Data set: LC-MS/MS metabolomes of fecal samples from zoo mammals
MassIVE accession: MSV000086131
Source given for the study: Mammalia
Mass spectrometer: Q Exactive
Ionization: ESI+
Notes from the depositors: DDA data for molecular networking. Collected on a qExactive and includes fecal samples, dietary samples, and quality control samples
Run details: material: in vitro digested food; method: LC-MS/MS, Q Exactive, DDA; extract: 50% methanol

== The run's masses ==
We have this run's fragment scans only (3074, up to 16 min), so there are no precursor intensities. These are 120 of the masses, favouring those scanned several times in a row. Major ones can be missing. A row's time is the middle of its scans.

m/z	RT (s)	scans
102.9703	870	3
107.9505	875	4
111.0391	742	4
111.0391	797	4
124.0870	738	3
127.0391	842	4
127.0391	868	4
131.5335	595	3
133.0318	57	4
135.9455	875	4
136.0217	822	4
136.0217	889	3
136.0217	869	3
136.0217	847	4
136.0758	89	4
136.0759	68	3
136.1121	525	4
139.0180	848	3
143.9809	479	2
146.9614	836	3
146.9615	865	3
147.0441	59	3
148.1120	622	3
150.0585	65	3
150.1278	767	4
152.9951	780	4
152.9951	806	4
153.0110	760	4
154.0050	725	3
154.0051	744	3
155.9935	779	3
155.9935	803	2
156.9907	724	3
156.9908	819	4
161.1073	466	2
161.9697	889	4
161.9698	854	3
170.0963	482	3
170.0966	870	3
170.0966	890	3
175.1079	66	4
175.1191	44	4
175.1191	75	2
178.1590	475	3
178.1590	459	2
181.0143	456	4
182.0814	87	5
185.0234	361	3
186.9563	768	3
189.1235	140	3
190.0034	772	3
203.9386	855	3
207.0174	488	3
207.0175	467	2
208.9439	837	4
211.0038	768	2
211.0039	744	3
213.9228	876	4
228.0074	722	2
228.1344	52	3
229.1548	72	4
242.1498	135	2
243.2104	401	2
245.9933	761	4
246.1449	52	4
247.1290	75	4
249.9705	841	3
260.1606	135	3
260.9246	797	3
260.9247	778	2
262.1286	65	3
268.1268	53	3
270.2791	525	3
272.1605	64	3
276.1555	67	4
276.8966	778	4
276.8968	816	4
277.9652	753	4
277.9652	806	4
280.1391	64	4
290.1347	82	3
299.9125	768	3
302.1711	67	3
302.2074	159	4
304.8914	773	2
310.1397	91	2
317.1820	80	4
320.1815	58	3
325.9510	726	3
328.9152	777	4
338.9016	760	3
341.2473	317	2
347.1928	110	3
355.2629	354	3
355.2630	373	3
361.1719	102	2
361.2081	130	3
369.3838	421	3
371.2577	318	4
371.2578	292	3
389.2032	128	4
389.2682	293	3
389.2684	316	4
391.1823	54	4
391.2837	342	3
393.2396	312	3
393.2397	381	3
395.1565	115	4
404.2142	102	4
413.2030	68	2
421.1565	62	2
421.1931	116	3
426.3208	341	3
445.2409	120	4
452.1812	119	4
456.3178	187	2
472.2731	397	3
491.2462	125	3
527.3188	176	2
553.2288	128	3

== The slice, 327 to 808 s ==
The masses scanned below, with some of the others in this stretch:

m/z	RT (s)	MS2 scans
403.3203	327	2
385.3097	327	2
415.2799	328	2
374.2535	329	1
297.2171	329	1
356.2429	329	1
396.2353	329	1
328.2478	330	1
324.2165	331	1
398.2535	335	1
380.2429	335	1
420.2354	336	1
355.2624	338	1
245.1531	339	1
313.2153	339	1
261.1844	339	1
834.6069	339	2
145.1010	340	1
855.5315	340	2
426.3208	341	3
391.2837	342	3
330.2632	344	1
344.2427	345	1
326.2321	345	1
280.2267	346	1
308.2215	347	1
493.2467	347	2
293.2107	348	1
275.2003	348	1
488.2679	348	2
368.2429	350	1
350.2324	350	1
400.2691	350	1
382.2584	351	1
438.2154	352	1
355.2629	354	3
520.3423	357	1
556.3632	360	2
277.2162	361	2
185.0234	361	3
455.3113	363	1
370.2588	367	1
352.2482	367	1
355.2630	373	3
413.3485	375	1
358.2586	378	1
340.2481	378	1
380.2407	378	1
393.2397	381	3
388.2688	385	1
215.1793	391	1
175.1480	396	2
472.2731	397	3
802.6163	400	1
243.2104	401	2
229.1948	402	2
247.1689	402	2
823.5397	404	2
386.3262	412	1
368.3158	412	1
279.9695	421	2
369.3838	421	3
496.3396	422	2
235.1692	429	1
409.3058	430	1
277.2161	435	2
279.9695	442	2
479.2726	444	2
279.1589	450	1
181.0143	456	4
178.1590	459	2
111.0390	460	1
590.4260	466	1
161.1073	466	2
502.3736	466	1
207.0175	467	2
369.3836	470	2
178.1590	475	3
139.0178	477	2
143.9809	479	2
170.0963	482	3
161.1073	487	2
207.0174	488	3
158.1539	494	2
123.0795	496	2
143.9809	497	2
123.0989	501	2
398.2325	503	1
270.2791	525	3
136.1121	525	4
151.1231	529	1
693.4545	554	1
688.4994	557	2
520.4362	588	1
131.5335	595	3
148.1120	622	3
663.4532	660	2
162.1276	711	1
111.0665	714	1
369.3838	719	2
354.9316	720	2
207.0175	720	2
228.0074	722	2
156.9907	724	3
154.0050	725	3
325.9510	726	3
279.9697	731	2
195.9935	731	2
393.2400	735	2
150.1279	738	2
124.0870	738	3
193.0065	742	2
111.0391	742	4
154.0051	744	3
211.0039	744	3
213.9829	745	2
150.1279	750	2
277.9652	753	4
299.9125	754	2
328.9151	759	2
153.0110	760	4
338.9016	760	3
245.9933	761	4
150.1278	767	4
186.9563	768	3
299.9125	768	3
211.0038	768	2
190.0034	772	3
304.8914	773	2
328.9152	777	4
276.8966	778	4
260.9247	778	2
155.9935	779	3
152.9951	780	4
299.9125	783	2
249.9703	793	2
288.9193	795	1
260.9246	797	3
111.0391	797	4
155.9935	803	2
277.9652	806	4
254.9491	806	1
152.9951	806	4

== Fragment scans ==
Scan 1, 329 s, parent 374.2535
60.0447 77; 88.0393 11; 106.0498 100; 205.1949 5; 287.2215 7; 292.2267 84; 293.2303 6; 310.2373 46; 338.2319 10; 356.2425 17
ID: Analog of 3-hydroxyhexadecanoyl serine (CCCCCCCCCCCCCC(O)CC(=O)NC(CO)C(=O)O); mass difference +13.9793, +O -H2. Formula C19H35NO6, [M+H]+. The formula is firmer than the structure.
Fragment ions:
- m/z 356.2425 C19H34NO5+
- m/z 338.2319 C19H32NO4+
- m/z 310.2373 C18H32NO3+
- m/z 106.0498 C3H8NO3+
- m/z 88.0393 C3H6NO2+
- m/z 60.0447 C2H6NO+

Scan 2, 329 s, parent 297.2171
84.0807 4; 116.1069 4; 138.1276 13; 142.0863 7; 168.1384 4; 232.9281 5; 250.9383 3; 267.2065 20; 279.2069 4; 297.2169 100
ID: Ion formula probably C16H29N2O3+.
Fragment ions:
- m/z 297.2169 C16H29N2O3+ precursor
- m/z 279.2069 C16H27N2O2+
- m/z 267.2065 C15H27N2O2+
- m/z 168.1384 C10H18NO+
- m/z 142.0863 C7H12NO2+
- m/z 138.1276 C9H16N+
- m/z 116.1069 C6H14NO+
- m/z 84.0807 C5H10N+

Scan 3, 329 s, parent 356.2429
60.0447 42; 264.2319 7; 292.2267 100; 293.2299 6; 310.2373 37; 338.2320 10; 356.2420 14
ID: Comes out with scan 1, and together they fit one molecule, C19H35NO6, as [M+H]+ there and [M+H-H2O]+ here. The ion is then C19H34NO5+.
Fragment ions:
- m/z 356.2420 C19H34NO5+ precursor
- m/z 338.2320 C19H32NO4+
- m/z 310.2373 C18H32NO3+
- m/z 292.2267 C18H30NO2+
- m/z 264.2319 C17H30NO+
- m/z 60.0447 C2H6NO+

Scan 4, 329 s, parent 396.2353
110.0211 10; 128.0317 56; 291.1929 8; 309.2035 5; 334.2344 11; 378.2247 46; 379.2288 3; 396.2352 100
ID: Appears at about the same time as scan 1, and the two masses fit one molecule, C19H35NO6, as [M+H]+ there and [M+Na]+ here. The ion is then C19H35NNaO6+.
Structure candidates for C19H35NO6 [M+Na]+, most likely first:
- O=C(O)CCCCCCCCCCCCCCC(=O)NC(CO)C(=O)O (in silico) (15%)
- other (85%)
Fragment ions:
- m/z 396.2352 C19H35NNaO6+ precursor
- m/z 378.2247 C19H33NNaO5+
- m/z 334.2344 C18H33NNaO3+
- m/z 309.2035 C16H30NaO4+
- m/z 291.1929 C16H28NaO3+
- m/z 128.0317 C3H7NNaO3+
- m/z 110.0211 C3H5NNaO2+

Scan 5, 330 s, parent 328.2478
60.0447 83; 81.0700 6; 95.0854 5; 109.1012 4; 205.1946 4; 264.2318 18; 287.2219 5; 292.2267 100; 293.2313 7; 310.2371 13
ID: Likely formula C18H33NO4 ([M+H]+, ion C18H34NO4+).
Structure candidates for C18H33NO4 [M+H]+, most likely first:
- O=CCNC(=O)CCCCCCCCCCCCCCC(=O)O (in silico) (20%)
- other (80%)
Fragment ions:
- m/z 310.2371 C18H32NO3+
- m/z 292.2267 C18H30NO2+
- m/z 287.2219 C16H31O4+
- m/z 264.2318 C17H30NO+
- m/z 205.1946 C15H25+
- m/z 109.1012 C8H13+
- m/z 95.0854 C7H11+
- m/z 81.0700 C6H9+
- m/z 60.0447 C2H6NO+

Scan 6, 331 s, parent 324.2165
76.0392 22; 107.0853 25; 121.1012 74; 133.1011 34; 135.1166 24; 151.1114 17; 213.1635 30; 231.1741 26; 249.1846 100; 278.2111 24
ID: The ion is C18H30NO4+.
Fragment ions:
- m/z 278.2111 C17H28NO2+
- m/z 249.1846 C16H25O2+
- m/z 231.1741 C16H23O+
- m/z 213.1635 C16H21+
- m/z 151.1114 C10H15O+
- m/z 135.1166 C10H15+
- m/z 133.1011 C10H13+
- m/z 121.1012 C9H13+
- m/z 107.0853 C8H11+
- m/z 76.0392 C2H6NO2+

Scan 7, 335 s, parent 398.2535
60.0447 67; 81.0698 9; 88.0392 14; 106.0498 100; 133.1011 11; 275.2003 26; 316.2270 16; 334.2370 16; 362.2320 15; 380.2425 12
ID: The ion is C21H36NO6+.
Fragment ions:
- m/z 380.2425 C21H34NO5+
- m/z 362.2320 C21H32NO4+
- m/z 334.2370 C20H32NO3+
- m/z 316.2270 C20H30NO2+
- m/z 275.2003 C18H27O2+
- m/z 133.1011 C10H13+
- m/z 106.0498 C3H8NO3+
- m/z 88.0392 C3H6NO2+
- m/z 81.0698 C6H9+
- m/z 60.0447 C2H6NO+

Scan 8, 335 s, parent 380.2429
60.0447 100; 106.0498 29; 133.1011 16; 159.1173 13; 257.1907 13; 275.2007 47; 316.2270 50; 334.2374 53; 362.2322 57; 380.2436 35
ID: The ion is C21H34NO5+.
Fragment ions:
- m/z 380.2436 C21H34NO5+ precursor
- m/z 362.2322 C21H32NO4+
- m/z 334.2374 C20H32NO3+
- m/z 316.2270 C20H30NO2+
- m/z 275.2007 C18H27O2+
- m/z 257.1907 C18H25O+
- m/z 159.1173 C12H15+
- m/z 133.1011 C10H13+
- m/z 106.0498 C3H8NO3+
- m/z 60.0447 C2H6NO+

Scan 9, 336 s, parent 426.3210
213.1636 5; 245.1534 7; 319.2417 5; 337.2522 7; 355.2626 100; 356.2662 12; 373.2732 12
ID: Level 2: cholic acid | C24H40O5 | [M+NH4]+ | CC(CCC(=O)O)C1CCC2C3C(O)CC4CC(O)CCC4(C)C3CC(O)C12C. Belongs to Steroids and steroid derivatives.
Fragment ions:
- m/z 373.2732 C24H37O3+
- m/z 355.2626 C24H35O2+
- m/z 337.2522 C24H33O+

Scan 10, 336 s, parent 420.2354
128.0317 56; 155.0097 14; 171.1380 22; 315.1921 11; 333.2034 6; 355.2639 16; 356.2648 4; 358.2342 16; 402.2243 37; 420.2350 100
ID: Ion formula probably C21H35NNaO6+.
Fragment ions:
- m/z 420.2350 C21H35NNaO6+ precursor
- m/z 402.2243 C21H33NNaO5+
- m/z 358.2342 C20H33NNaO3+
- m/z 333.2034 C18H30NaO4+
- m/z 315.1921 C18H28NaO3+
- m/z 171.1380 C10H19O2+
- m/z 128.0317 C3H7NNaO3+

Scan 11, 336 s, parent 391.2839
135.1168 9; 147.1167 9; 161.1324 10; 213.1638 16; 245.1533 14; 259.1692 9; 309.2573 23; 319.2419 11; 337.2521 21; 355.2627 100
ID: Neutral formula C24H40O5 ([M+H-H2O]+); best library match cholic acid, SMILES CC(CCC(=O)O)C1CCC2C3C(O)CC4CC(O)CCC4(C)C3CC(O)C12C. The spectrum does not separate it from 6a,12a-Dihydroxylithocholic acid (CC(CCC(=O)O)C1CCC2C3CC(O)C4CC(O)CCC4(C)C3CC(O)C12C). Belongs to Lipids and lipid-like molecules > Steroids and steroid derivatives.
Fragment ions:
- m/z 355.2627 C24H35O2+
- m/z 337.2521 C24H33O+
- m/z 319.2419 C24H31+
- m/z 309.2573 C23H33+
- m/z 259.1692 C17H23O2+
- m/z 245.1533 C16H21O2+
- m/z 213.1638 C16H21+
- m/z 161.1324 C12H17+
- m/z 147.1167 C11H15+
- m/z 135.1168 C10H15+

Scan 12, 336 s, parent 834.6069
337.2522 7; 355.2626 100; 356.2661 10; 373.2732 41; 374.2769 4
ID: Elutes with scan 9, and the two masses fit one molecule, C24H40O5, as [M+NH4]+ there and [2M+NH4]+ here. The ion is then C48H84NO10+.
Fragment ions:
- m/z 373.2732 C24H37O3+
- m/z 355.2626 C24H35O2+
- m/z 337.2522 C24H33O+

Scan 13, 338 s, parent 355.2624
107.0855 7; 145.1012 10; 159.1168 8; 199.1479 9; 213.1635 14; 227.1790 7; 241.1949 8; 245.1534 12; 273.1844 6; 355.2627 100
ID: The ion is C24H35O2+. Class: Steroids and steroid derivatives.
Fragment ions:
- m/z 355.2627 C24H35O2+ precursor
- m/z 273.1844 C18H25O2+
- m/z 245.1534 C16H21O2+
- m/z 241.1949 C18H25+
- m/z 227.1790 C17H23+
- m/z 213.1635 C16H21+
- m/z 199.1479 C15H19+
- m/z 159.1168 C12H15+
- m/z 145.1012 C11H13+
- m/z 107.0855 C8H11+

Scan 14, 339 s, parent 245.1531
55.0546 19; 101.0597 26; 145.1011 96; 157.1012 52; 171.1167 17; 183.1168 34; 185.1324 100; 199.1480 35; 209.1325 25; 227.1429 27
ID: The ion is C16H21O2+.
Fragment ions:
- m/z 227.1429 C16H19O+
- m/z 209.1325 C16H17+
- m/z 199.1480 C15H19+
- m/z 185.1324 C14H17+
- m/z 183.1168 C14H15+
- m/z 171.1167 C13H15+
- m/z 157.1012 C12H13+
- m/z 145.1011 C11H13+
- m/z 101.0597 C5H9O2+
- m/z 55.0546 C4H7+

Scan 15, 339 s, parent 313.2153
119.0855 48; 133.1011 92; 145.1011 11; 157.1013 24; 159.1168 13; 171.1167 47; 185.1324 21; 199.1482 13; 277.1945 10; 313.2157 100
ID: Ion formula probably C21H29O2+.
Fragment ions:
- m/z 313.2157 C21H29O2+ precursor
- m/z 277.1945 C21H25+
- m/z 199.1482 C15H19+
- m/z 185.1324 C14H17+
- m/z 171.1167 C13H15+
- m/z 159.1168 C12H15+
- m/z 157.1013 C12H13+
- m/z 145.1011 C11H13+
- m/z 133.1011 C10H13+
- m/z 119.0855 C9H11+

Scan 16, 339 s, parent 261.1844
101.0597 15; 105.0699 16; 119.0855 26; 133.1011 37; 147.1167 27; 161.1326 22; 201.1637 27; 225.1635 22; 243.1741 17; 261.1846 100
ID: The ion is C17H25O2+.
Fragment ions:
- m/z 261.1846 C17H25O2+ precursor
- m/z 243.1741 C17H23O+
- m/z 225.1635 C17H21+
- m/z 201.1637 C15H21+
- m/z 161.1326 C12H17+
- m/z 147.1167 C11H15+
- m/z 133.1011 C10H13+
- m/z 119.0855 C9H11+
- m/z 105.0699 C8H9+
- m/z 101.0597 C5H9O2+

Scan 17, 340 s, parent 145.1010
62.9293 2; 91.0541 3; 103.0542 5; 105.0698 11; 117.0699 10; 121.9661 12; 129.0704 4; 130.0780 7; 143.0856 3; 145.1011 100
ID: The ion is C11H13+.
Fragment ions:
- m/z 145.1011 C11H13+ precursor
- m/z 130.0780 C10H10+•
- m/z 129.0704 C10H9+
- m/z 117.0699 C9H9+
- m/z 105.0698 C8H9+
- m/z 103.0542 C8H7+
- m/z 91.0541 C7H7+

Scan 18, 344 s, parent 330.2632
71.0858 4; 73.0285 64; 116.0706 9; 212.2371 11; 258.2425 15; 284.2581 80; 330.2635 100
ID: The ion is C18H36NO4+. Class: Carboxylic acids and derivatives.
Fragment ions:
- m/z 330.2635 C18H36NO4+ precursor
- m/z 284.2581 C17H34NO2+
- m/z 258.2425 C15H32NO2+
- m/z 212.2371 C14H30N+
- m/z 116.0706 C5H10NO2+
- m/z 73.0285 C3H5O2+
- m/z 71.0858 C5H11+

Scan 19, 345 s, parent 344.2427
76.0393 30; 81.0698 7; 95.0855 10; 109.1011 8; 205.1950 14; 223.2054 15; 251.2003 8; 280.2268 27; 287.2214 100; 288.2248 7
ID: Likely formula C18H33NO5 ([M+H]+, ion C18H34NO5+). Class: Carboxylic acids and derivatives.
Structure candidates for C18H33NO5 [M+H]+, most likely first:
- 16-(carboxymethylamino)-16-oxohexadecanoic acid, O=C(O)CCCCCCCCCCCCCCC(=O)NCC(=O)O (in silico) (22%)
- other (78%)
Fragment ions:
- m/z 287.2214 C16H31O4+
- m/z 280.2268 C17H30NO2+
- m/z 251.2003 C16H27O2+
- m/z 223.2054 C15H27O+
- m/z 205.1950 C15H25+
- m/z 109.1011 C8H13+
- m/z 95.0855 C7H11+
- m/z 81.0698 C6H9+
- m/z 76.0393 C2H6NO2+

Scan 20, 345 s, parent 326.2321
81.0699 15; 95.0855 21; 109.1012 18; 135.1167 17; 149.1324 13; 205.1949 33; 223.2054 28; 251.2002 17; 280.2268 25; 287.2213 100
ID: Comes out with scan 19, and together they fit one molecule, C18H33NO5, as [M+H]+ there and [M+H-H2O]+ here. The ion is then C18H32NO4+.
Fragment ions:
- m/z 287.2213 C16H31O4+
- m/z 280.2268 C17H30NO2+
- m/z 251.2002 C16H27O2+
- m/z 223.2054 C15H27O+
- m/z 205.1949 C15H25+
- m/z 149.1324 C11H17+
- m/z 135.1167 C10H15+
- m/z 109.1012 C8H13+
- m/z 95.0855 C7H11+
- m/z 81.0699 C6H9+

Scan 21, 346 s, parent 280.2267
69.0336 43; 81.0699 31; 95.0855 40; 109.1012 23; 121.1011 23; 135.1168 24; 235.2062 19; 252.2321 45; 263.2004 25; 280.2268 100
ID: The ion is C17H30NO2+.
Fragment ions:
- m/z 280.2268 C17H30NO2+ precursor
- m/z 263.2004 C17H27O2+
- m/z 252.2321 C16H30NO+
- m/z 235.2062 C16H27O+
- m/z 135.1168 C10H15+
- m/z 121.1011 C9H13+
- m/z 109.1012 C8H13+
- m/z 95.0855 C7H11+
- m/z 81.0699 C6H9+
- m/z 69.0336 C4H5O+

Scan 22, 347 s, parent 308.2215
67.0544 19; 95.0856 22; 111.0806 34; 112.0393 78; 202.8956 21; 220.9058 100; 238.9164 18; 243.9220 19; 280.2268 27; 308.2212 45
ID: Comes out with scan 19, and the two masses fit one molecule, C18H33NO5, as [M+H]+ there and [M+H-2H2O]+ here. So this ion is probably C18H30NO3+.
Fragment ions:
- m/z 308.2212 C18H30NO3+ precursor
- m/z 280.2268 C17H30NO2+
- m/z 112.0393 C5H6NO2+
- m/z 111.0806 C7H11O+
- m/z 95.0856 C7H11+
- m/z 67.0544 C5H7+

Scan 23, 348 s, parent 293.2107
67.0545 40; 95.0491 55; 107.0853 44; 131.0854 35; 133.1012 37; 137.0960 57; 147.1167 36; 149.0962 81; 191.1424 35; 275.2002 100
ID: The ion is C18H29O3+.
Fragment ions:
- m/z 275.2002 C18H27O2+
- m/z 191.1424 C13H19O+
- m/z 149.0962 C10H13O+
- m/z 147.1167 C11H15+
- m/z 137.0960 C9H13O+
- m/z 133.1012 C10H13+
- m/z 131.0854 C10H11+
- m/z 107.0853 C8H11+
- m/z 95.0491 C6H7O+
- m/z 67.0545 C5H7+

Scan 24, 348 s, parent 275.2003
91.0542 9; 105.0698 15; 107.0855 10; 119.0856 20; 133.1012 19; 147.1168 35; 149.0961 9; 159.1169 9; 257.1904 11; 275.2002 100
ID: The ion is C18H27O2+. Class: Fatty Acyls.
Fragment ions:
- m/z 275.2002 C18H27O2+ precursor
- m/z 257.1904 C18H25O+
- m/z 159.1169 C12H15+
- m/z 149.0961 C10H13O+
- m/z 147.1168 C11H15+
- m/z 133.1012 C10H13+
- m/z 119.0856 C9H11+
- m/z 107.0855 C8H11+
- m/z 105.0698 C8H9+
- m/z 91.0542 C7H7+

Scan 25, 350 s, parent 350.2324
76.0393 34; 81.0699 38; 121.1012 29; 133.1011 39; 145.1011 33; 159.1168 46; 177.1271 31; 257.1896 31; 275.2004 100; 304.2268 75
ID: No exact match. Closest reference: FA 18:2;O3 ([M+H-2H2O]+ 293.2111), shifted by +57.0215 (+C2H3NO). That gives C20H32NO4+. The link is tentative.
Fragment ions:
- m/z 304.2268 C19H30NO2+
- m/z 275.2004 C18H27O2+
- m/z 257.1896 C18H25O+
- m/z 159.1168 C12H15+
- m/z 145.1011 C11H13+
- m/z 133.1011 C10H13+
- m/z 121.1012 C9H13+
- m/z 81.0699 C6H9+

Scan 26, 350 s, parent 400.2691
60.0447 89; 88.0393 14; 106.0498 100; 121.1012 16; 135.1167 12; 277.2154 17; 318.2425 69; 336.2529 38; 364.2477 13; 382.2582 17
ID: Likely formula C21H37NO6 ([M+H]+, ion C21H38NO6+).
Fragment ions:
- m/z 382.2582 C21H36NO5+
- m/z 364.2477 C21H34NO4+
- m/z 336.2529 C20H34NO3+
- m/z 318.2425 C20H32NO2+
- m/z 277.2154 C18H29O2+
- m/z 135.1167 C10H15+
- m/z 121.1012 C9H13+
- m/z 106.0498 C3H8NO3+
- m/z 88.0393 C3H6NO2+
- m/z 60.0447 C2H6NO+

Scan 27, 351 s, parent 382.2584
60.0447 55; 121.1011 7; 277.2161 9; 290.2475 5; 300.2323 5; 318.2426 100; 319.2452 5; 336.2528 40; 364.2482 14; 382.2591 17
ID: Elutes with scan 26, and together they fit one molecule, C21H37NO6, as [M+H]+ there and [M+H-H2O]+ here. So this ion is probably C21H36NO5+.
Fragment ions:
- m/z 382.2591 C21H36NO5+ precursor
- m/z 364.2482 C21H34NO4+
- m/z 336.2528 C20H34NO3+
- m/z 318.2426 C20H32NO2+
- m/z 300.2323 C20H30NO+
- m/z 290.2475 C19H32NO+
- m/z 277.2161 C18H29O2+
- m/z 121.1011 C9H13+
- m/z 60.0447 C2H6NO+

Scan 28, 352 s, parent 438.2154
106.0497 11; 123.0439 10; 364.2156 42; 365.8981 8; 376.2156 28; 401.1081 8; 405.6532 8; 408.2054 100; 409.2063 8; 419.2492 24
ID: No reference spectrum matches. Tentative formulas, best first: C19H36NO8S+, score 0.20. Losses from the precursor: CH2O to 408.2054, C2H2O3 to 364.2156. Small ions: 123.0439 C7H7O2+, 106.0497 C3H8NO3+.

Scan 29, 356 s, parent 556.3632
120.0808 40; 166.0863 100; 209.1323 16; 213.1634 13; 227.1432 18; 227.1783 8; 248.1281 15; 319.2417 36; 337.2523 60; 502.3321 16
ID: C33H49NO6, seen as [M+H]+. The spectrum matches Phe-CA, CC(CCC(=O)NC(Cc1ccccc1)C(=O)O)C1CCC2C3C(O)CC4CC(O)CCC4(C)C3CC(O)C12C (MSI level 2).
Fragment ions:
- m/z 502.3321 C33H44NO3+
- m/z 337.2523 C24H33O+
- m/z 319.2417 C24H31+
- m/z 248.1281 C14H18NO3+ (*C(C)CCC(=O)NC(Cc1ccccc1)C(=O)O)
- m/z 227.1432 C16H19O+
- m/z 213.1634 C16H21+
- m/z 209.1323 C16H17+
- m/z 166.0863 C9H12NO2+ (*NC(Cc1ccccc1)C(=O)O)
- m/z 120.0808 C8H10N+ phenylalanine immonium

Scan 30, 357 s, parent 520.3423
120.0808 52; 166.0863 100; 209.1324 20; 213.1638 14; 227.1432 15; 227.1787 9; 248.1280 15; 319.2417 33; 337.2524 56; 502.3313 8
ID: Elutes with scan 29, and the two masses fit one molecule, C33H49NO6, as [M+H]+ there and [M+H-2H2O]+ here. So this ion is probably C33H46NO4+.
Fragment ions:
- m/z 502.3313 C33H44NO3+
- m/z 337.2524 C24H33O+
- m/z 319.2417 C24H31+
- m/z 248.1280 C14H18NO3+
- m/z 227.1787 C17H23+
- m/z 227.1432 C16H19O+
- m/z 213.1638 C16H21+
- m/z 209.1324 C16H17+
- m/z 166.0863 C9H12NO2+
- m/z 120.0808 C8H10N+

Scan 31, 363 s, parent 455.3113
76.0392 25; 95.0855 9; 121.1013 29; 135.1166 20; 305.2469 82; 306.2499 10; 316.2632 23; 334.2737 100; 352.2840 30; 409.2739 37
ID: Ion formula probably C24H43N2O6+.
Fragment ions:
- m/z 352.2840 C21H38NO3+
- m/z 334.2737 C21H36NO2+
- m/z 316.2632 C21H34NO+
- m/z 305.2469 C20H33O2+
- m/z 135.1166 C10H15+
- m/z 121.1013 C9H13+
- m/z 95.0855 C7H11+
- m/z 76.0392 C2H6NO2+

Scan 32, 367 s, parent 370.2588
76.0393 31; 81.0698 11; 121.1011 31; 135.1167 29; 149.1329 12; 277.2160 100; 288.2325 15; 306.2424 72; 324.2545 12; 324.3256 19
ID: Tentatively the lipid FA 18:2;O2 amide of glycine (C20H35NO5, [M+H]+).
Fragment ions:
- m/z 324.2545 C19H34NO3+
- m/z 306.2424 C19H32NO2+
- m/z 288.2325 C19H30NO+
- m/z 277.2160 C18H29O2+
- m/z 149.1329 C11H17+
- m/z 135.1167 C10H15+
- m/z 121.1011 C9H13+
- m/z 81.0698 C6H9+
- m/z 76.0393 C2H6NO2+

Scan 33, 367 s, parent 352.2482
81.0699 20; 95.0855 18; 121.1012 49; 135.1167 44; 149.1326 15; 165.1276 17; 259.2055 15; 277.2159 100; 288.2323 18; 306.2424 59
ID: Appears at about the same time as scan 32, and together they fit one molecule, C20H35NO5, as [M+H]+ there and [M+H-H2O]+ here. The ion is then C20H34NO4+.
Fragment ions:
- m/z 306.2424 C19H32NO2+
- m/z 288.2323 C19H30NO+
- m/z 277.2159 C18H29O2+
- m/z 259.2055 C18H27O+
- m/z 165.1276 C11H17O+
- m/z 149.1326 C11H17+
- m/z 135.1167 C10H15+
- m/z 121.1012 C9H13+
- m/z 95.0855 C7H11+
- m/z 81.0699 C6H9+

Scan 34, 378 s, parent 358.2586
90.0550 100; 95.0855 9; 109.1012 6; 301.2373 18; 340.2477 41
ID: Likely formula C19H35NO5 ([M+H]+, ion C19H36NO5+). Class: Carboxylic acids and derivatives.
Structure candidates for C19H35NO5 [M+H]+, most likely first:
- 16-[[(1S)-1-carboxyethyl]amino]-16-oxohexadecanoic acid, CC(NC(=O)CCCCCCCCCCCCCCC(=O)O)C(=O)O (in silico) (17%)
- CN(CC(=O)O)C(=O)CCCCCCCCCCCCCCC(=O)O (in silico) (6%)
- other (77%)
Fragment ions:
- m/z 340.2477 C19H34NO4+
- m/z 301.2373 C17H33O4+
- m/z 109.1012 C8H13+
- m/z 95.0855 C7H11+
- m/z 90.0550 C3H8NO2+

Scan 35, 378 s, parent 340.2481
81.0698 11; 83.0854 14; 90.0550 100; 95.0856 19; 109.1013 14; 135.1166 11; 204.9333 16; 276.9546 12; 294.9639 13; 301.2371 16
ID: Elutes with scan 34, and together they fit one molecule, C19H35NO5, as [M+H]+ there and [M+H-H2O]+ here. The ion is then C19H34NO4+.
Fragment ions:
- m/z 301.2371 C17H33O4+
- m/z 135.1166 C10H15+
- m/z 109.1013 C8H13+
- m/z 95.0856 C7H11+
- m/z 90.0550 C3H8NO2+
- m/z 83.0854 C6H11+
- m/z 81.0698 C6H9+

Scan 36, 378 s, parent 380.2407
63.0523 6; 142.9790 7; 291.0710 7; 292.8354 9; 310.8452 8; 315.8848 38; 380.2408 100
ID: Comes out with scan 34, and the two masses fit one molecule, C19H35NO5, as [M+H]+ there and [M+Na]+ here. That would make the ion C19H35NNaO5+.

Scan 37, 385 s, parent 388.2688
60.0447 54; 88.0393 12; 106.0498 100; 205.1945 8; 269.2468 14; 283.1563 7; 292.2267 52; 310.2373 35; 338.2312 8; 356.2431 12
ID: Likely formula C20H37NO6 ([M+H]+, ion C20H38NO6+).
Structure candidates for C20H37NO6 [M+H]+, most likely first:
- COC(=O)CCCCCCCCCCCCCCC(=O)NC(CO)C(=O)O (in silico) (12%)
- O=C(O)CCCCCCCCCCCCCCCC(=O)NC(CO)C(=O)O (in silico) (9%)
- other (79%)
Fragment ions:
- m/z 356.2431 C19H34NO5+
- m/z 310.2373 C18H32NO3+
- m/z 292.2267 C18H30NO2+
- m/z 269.2468 C17H33O2+
- m/z 205.1945 C15H25+
- m/z 106.0498 C3H8NO3+
- m/z 88.0393 C3H6NO2+
- m/z 60.0447 C2H6NO+

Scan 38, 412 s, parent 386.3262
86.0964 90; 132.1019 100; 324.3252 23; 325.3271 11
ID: The ion is C22H44NO4+. Class: Carboxylic acids and derivatives.
Fragment ions:
- m/z 324.3252 C21H42NO+
- m/z 132.1019 C6H14NO2+
- m/z 86.0964 C5H12N+

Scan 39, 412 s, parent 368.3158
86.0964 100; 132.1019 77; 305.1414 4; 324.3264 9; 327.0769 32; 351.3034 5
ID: [M+H]+ of FA 16:1 amide of leucine, C22H41NO3.
Fragment ions:
- m/z 324.3264 C21H42NO+
- m/z 132.1019 C6H14NO2+
- m/z 86.0964 C5H12N+

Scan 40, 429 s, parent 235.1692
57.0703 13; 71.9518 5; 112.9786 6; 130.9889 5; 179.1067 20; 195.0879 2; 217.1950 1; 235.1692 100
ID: Likely formula C15H22O2 ([M+H]+, ion C15H23O2+).
Structure candidates for C15H22O2 [M+H]+, most likely first:
- 3,5-Ditert-butyl-4-hydroxybenzaldehyde, CC(C)(C)c1cc(C=O)cc(C(C)(C)C)c1O (47%)
- 3,5-Di-tert-butylsalicylaldehyde, CC(C)(C)c1cc(C=O)c(O)c(C(C)(C)C)c1 (10%)
- 5-tert-butyl-2,2,7-trimethyl-3H-1-benzofuran-6-ol, Cc1c(O)c(C(C)(C)C)cc2c1OC(C)(C)C2 (3%)
- other (40%)
Fragment ions:
- m/z 235.1692 C15H23O2+ precursor
- m/z 179.1067 C11H15O2+
- m/z 57.0703 C4H9+

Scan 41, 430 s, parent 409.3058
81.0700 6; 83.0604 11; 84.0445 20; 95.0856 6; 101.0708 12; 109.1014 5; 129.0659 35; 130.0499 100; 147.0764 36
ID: Tentatively the lipid FA 18:2 amide of glutamine (C23H40N2O4, [M+H]+).
Fragment ions:
- m/z 147.0764 C5H11N2O3+
- m/z 130.0499 C5H8NO3+
- m/z 129.0659 C5H9N2O2+
- m/z 109.1014 C8H13+
- m/z 101.0708 C4H9N2O+
- m/z 95.0856 C7H11+
- m/z 84.0445 C4H6NO+
- m/z 83.0604 C4H7N2+
- m/z 81.0700 C6H9+

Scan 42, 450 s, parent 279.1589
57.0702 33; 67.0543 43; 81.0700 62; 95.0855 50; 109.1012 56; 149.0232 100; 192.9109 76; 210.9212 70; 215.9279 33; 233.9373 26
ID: Likely formula C16H22O4 ([M+H]+, ion C16H23O4+). Class: Benzene and substituted derivatives.
Fragment ions:
- m/z 149.0232 C8H5O3+
- m/z 109.1012 C8H13+
- m/z 95.0855 C7H11+
- m/z 81.0700 C6H9+
- m/z 67.0543 C5H7+
- m/z 57.0702 C4H9+

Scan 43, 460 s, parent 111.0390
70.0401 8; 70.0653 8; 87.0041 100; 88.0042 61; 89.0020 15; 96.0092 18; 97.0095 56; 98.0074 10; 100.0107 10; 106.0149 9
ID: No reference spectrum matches. No formula scored well.

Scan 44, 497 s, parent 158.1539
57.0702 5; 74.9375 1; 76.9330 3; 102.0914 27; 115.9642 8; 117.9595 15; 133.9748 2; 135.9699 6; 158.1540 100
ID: Likely formula C9H19NO ([M+H]+, ion C9H20NO+).

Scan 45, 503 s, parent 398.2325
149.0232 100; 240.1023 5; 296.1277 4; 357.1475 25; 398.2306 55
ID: The ion is C24H32NO4+. Class: Benzene and substituted derivatives.
Fragment ions:
- m/z 398.2306 C24H32NO4+ precursor
- m/z 296.1277 C18H18NO3+
- m/z 240.1023 C15H14NO2+
- m/z 149.0232 C8H5O3+

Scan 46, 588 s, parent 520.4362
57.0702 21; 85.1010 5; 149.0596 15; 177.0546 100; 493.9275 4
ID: Likely formula C32H54O4 ([M+NH4]+, ion C32H58NO4+).
Fragment ions:
- m/z 177.0546 C10H9O3+
- m/z 149.0596 C9H9O2+
- m/z 85.1010 C6H13+
- m/z 57.0702 C4H9+

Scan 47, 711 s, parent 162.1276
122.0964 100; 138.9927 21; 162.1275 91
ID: The ion is C11H16N+.
Fragment ions:
- m/z 162.1275 C11H16N+ precursor
- m/z 122.0964 C8H12N+

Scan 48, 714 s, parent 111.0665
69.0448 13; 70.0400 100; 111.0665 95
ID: The ion is C4H7N4+.
Fragment ions:
- m/z 111.0665 C4H7N4+ precursor
- m/z 69.0448 C3H5N2+

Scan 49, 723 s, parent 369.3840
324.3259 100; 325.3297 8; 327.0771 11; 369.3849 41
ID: Likely formula C23H48N2O ([M+H]+, ion C23H49N2O+). This scan alone may not settle the call.
Structure candidates for C23H48N2O [M+H]+, most likely first:
- Stearamidopropyl dimethylamine, CCCCCCCCCCCCCCCCCC(=O)NCCCN(C)C (37%)
- N-[3-(dimethylamino)propyl]-16-methylheptadecanamide, CC(C)CCCCCCCCCCCCCCC(=O)NCCCN(C)C (24%)
- N-[1-(dimethylamino)propan-2-yl]octadecanamide, CCCCCCCCCCCCCCCCCC(=O)NC(C)CN(C)C (5%)
- other (34%)
Fragment ions:
- m/z 369.3849 C23H49N2O+ precursor
- m/z 324.3259 C21H42NO+

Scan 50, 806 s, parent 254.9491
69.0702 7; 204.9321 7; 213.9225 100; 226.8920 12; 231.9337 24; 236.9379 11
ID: Reads as inorganic or metal-containing ion.

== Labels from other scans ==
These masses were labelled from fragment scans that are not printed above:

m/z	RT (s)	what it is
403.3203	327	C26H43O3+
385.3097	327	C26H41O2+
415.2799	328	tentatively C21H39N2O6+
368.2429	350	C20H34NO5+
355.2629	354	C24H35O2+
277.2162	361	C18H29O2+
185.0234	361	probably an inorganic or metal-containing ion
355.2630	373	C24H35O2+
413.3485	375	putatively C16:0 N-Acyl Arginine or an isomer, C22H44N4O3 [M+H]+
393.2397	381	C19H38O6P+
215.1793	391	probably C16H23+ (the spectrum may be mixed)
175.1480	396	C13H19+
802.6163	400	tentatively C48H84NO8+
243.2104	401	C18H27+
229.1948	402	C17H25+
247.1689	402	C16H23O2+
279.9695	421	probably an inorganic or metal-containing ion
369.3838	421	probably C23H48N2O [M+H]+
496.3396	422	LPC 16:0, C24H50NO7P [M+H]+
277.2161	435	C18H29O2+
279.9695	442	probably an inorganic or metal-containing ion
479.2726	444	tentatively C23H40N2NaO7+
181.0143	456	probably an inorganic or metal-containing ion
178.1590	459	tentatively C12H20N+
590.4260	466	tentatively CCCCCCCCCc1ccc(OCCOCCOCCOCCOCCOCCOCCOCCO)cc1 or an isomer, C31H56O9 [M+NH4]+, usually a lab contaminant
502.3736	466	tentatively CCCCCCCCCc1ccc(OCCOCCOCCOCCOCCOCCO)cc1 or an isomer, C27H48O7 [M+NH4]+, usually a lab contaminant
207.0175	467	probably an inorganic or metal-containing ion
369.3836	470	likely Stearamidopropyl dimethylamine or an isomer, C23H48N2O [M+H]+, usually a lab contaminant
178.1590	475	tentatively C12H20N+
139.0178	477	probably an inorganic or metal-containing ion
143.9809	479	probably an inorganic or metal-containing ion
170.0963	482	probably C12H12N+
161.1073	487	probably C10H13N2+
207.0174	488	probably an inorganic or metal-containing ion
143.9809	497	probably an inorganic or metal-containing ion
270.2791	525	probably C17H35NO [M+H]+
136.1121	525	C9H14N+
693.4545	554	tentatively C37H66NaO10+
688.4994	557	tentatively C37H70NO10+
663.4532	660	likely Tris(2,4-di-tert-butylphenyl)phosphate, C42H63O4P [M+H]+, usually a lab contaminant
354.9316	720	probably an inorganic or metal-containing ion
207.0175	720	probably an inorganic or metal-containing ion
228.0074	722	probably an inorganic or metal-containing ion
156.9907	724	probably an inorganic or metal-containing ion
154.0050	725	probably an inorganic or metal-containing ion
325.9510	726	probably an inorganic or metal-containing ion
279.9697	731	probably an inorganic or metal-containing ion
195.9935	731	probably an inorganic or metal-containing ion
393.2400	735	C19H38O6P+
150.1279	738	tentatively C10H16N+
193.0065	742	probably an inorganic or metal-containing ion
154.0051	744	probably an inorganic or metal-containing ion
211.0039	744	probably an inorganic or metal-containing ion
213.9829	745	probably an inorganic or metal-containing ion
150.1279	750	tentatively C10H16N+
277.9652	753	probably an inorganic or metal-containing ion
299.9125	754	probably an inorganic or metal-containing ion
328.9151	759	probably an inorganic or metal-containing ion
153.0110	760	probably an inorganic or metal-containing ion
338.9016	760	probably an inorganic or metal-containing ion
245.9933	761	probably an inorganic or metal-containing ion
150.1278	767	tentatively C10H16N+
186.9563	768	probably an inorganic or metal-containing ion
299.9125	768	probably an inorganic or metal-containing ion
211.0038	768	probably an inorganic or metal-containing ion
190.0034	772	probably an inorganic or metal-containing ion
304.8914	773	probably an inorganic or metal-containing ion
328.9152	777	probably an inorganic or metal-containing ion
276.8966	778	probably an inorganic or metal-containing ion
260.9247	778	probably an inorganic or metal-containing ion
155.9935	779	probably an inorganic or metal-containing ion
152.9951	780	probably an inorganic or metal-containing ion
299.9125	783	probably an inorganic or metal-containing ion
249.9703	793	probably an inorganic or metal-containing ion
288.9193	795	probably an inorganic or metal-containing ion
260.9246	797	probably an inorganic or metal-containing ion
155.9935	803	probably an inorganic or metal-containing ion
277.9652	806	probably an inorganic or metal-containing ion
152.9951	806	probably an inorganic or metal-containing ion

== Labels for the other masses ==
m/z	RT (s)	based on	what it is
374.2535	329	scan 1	probably C19H35NO6 [M+H]+
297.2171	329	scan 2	tentatively C16H29N2O3+
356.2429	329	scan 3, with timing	probably [M+H-H2O]+ of the molecule that gives 374.2535 (C19H35NO6)
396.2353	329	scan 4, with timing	probably [M+Na]+ of the molecule that gives 374.2535 (C19H35NO6)
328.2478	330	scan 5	probably C18H33NO4 [M+H]+
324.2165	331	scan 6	C18H30NO4+
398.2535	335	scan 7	C21H36NO6+
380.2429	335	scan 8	C21H34NO5+
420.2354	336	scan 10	tentatively C21H35NNaO6+
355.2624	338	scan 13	C24H35O2+
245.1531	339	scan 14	C16H21O2+
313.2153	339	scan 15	tentatively C21H29O2+
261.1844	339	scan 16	C17H25O2+
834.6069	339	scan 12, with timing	probably [2M+NH4]+ of the molecule that gives 426.3208 (putatively cholic acid)
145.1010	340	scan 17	C11H13+
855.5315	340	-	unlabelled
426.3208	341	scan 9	putatively cholic acid, C24H40O5 [M+NH4]+
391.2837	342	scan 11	putatively cholic acid or an isomer, C24H40O5 [M+H-H2O]+
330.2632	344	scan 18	C18H36NO4+
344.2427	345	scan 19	probably C18H33NO5 [M+H]+
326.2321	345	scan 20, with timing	probably [M+H-H2O]+ of the molecule that gives 344.2427 (C18H33NO5)
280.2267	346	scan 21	C17H30NO2+
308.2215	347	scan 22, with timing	probably [M+H-2H2O]+ of the molecule that gives 344.2427 (C18H33NO5)
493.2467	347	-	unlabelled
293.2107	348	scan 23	C18H29O3+
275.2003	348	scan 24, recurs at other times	C18H27O2+ (perhaps background, or a peak's tail)
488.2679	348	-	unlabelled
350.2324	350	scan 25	C20H32NO4+
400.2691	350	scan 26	probably C21H37NO6 [M+H]+
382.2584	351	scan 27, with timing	probably [M+H-H2O]+ of the molecule that gives 400.2691 (C21H37NO6)
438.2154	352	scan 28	unlabelled
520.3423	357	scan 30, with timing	probably [M+H-2H2O]+ of the molecule that gives 556.3632 (putatively Phe-CA)
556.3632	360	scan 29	putatively Phe-CA, C33H49NO6 [M+H]+
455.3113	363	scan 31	tentatively C24H43N2O6+
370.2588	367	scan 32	tentatively FA 18:2;O2 amide of glycine, C20H35NO5 [M+H]+
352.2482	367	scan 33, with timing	probably [M+H-H2O]+ of the molecule that gives 370.2588 (tentatively FA 18:2;O2 amide of glycine)
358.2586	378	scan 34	probably C19H35NO5 [M+H]+
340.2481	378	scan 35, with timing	probably [M+H-H2O]+ of the molecule that gives 358.2586 (C19H35NO5)
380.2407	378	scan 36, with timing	probably [M+Na]+ of the molecule that gives 358.2586 (C19H35NO5)
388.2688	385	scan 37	probably C20H37NO6 [M+H]+
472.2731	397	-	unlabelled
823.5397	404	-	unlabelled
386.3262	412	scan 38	C22H44NO4+
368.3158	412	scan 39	FA 16:1 amide of leucine, C22H41NO3 [M+H]+
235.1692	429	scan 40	probably C15H22O2 [M+H]+
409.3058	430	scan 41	tentatively FA 18:2 amide of glutamine, C23H40N2O4 [M+H]+
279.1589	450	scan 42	probably C16H22O4 [M+H]+
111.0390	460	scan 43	unlabelled
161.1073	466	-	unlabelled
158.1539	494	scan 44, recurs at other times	probably C9H19NO [M+H]+ (perhaps background, or a peak's tail)
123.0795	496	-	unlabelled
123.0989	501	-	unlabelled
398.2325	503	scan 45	C24H32NO4+
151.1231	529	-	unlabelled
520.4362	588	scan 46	probably C32H54O4 [M+NH4]+
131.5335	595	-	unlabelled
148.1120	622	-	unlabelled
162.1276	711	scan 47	C11H16N+
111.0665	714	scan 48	C4H7N4+
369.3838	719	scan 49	probably C23H48N2O [M+H]+
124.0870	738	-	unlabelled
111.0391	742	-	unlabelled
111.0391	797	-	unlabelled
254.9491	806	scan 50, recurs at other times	probably an inorganic or metal-containing ion (perhaps background, or a peak's tail)

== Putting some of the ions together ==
- At 329 s, 3 masses probably come from one molecule, C19H35NO6: 374.2535 [M+H]+, 396.2353 [M+Na]+ and 356.2429 [M+H-H2O]+.
- At 341 s, 2 masses probably come from one molecule, putatively cholic acid (C24H40O5): 426.3208 [M+NH4]+ and 834.6069 [2M+NH4]+.
- At 345 s, 3 masses probably come from one molecule, C18H33NO5: 344.2427 [M+H]+, 326.2321 [M+H-H2O]+ and 308.2215 [M+H-2H2O]+.
- At 350 s, 2 masses probably come from one molecule, C21H37NO6: 400.2691 [M+H]+ and 382.2584 [M+H-H2O]+.
- At 360 s, 2 masses probably come from one molecule, putatively Phe-CA (C33H49NO6): 556.3632 [M+H]+ and 520.3423 [M+H-2H2O]+.
- At 367 s, 2 masses probably come from one molecule, tentatively FA 18:2;O2 amide of glycine (C20H35NO5): 370.2588 [M+H]+ and 352.2482 [M+H-H2O]+.
- At 378 s, 3 masses probably come from one molecule, C19H35NO5: 358.2586 [M+H]+, 380.2407 [M+Na]+ and 340.2481 [M+H-H2O]+.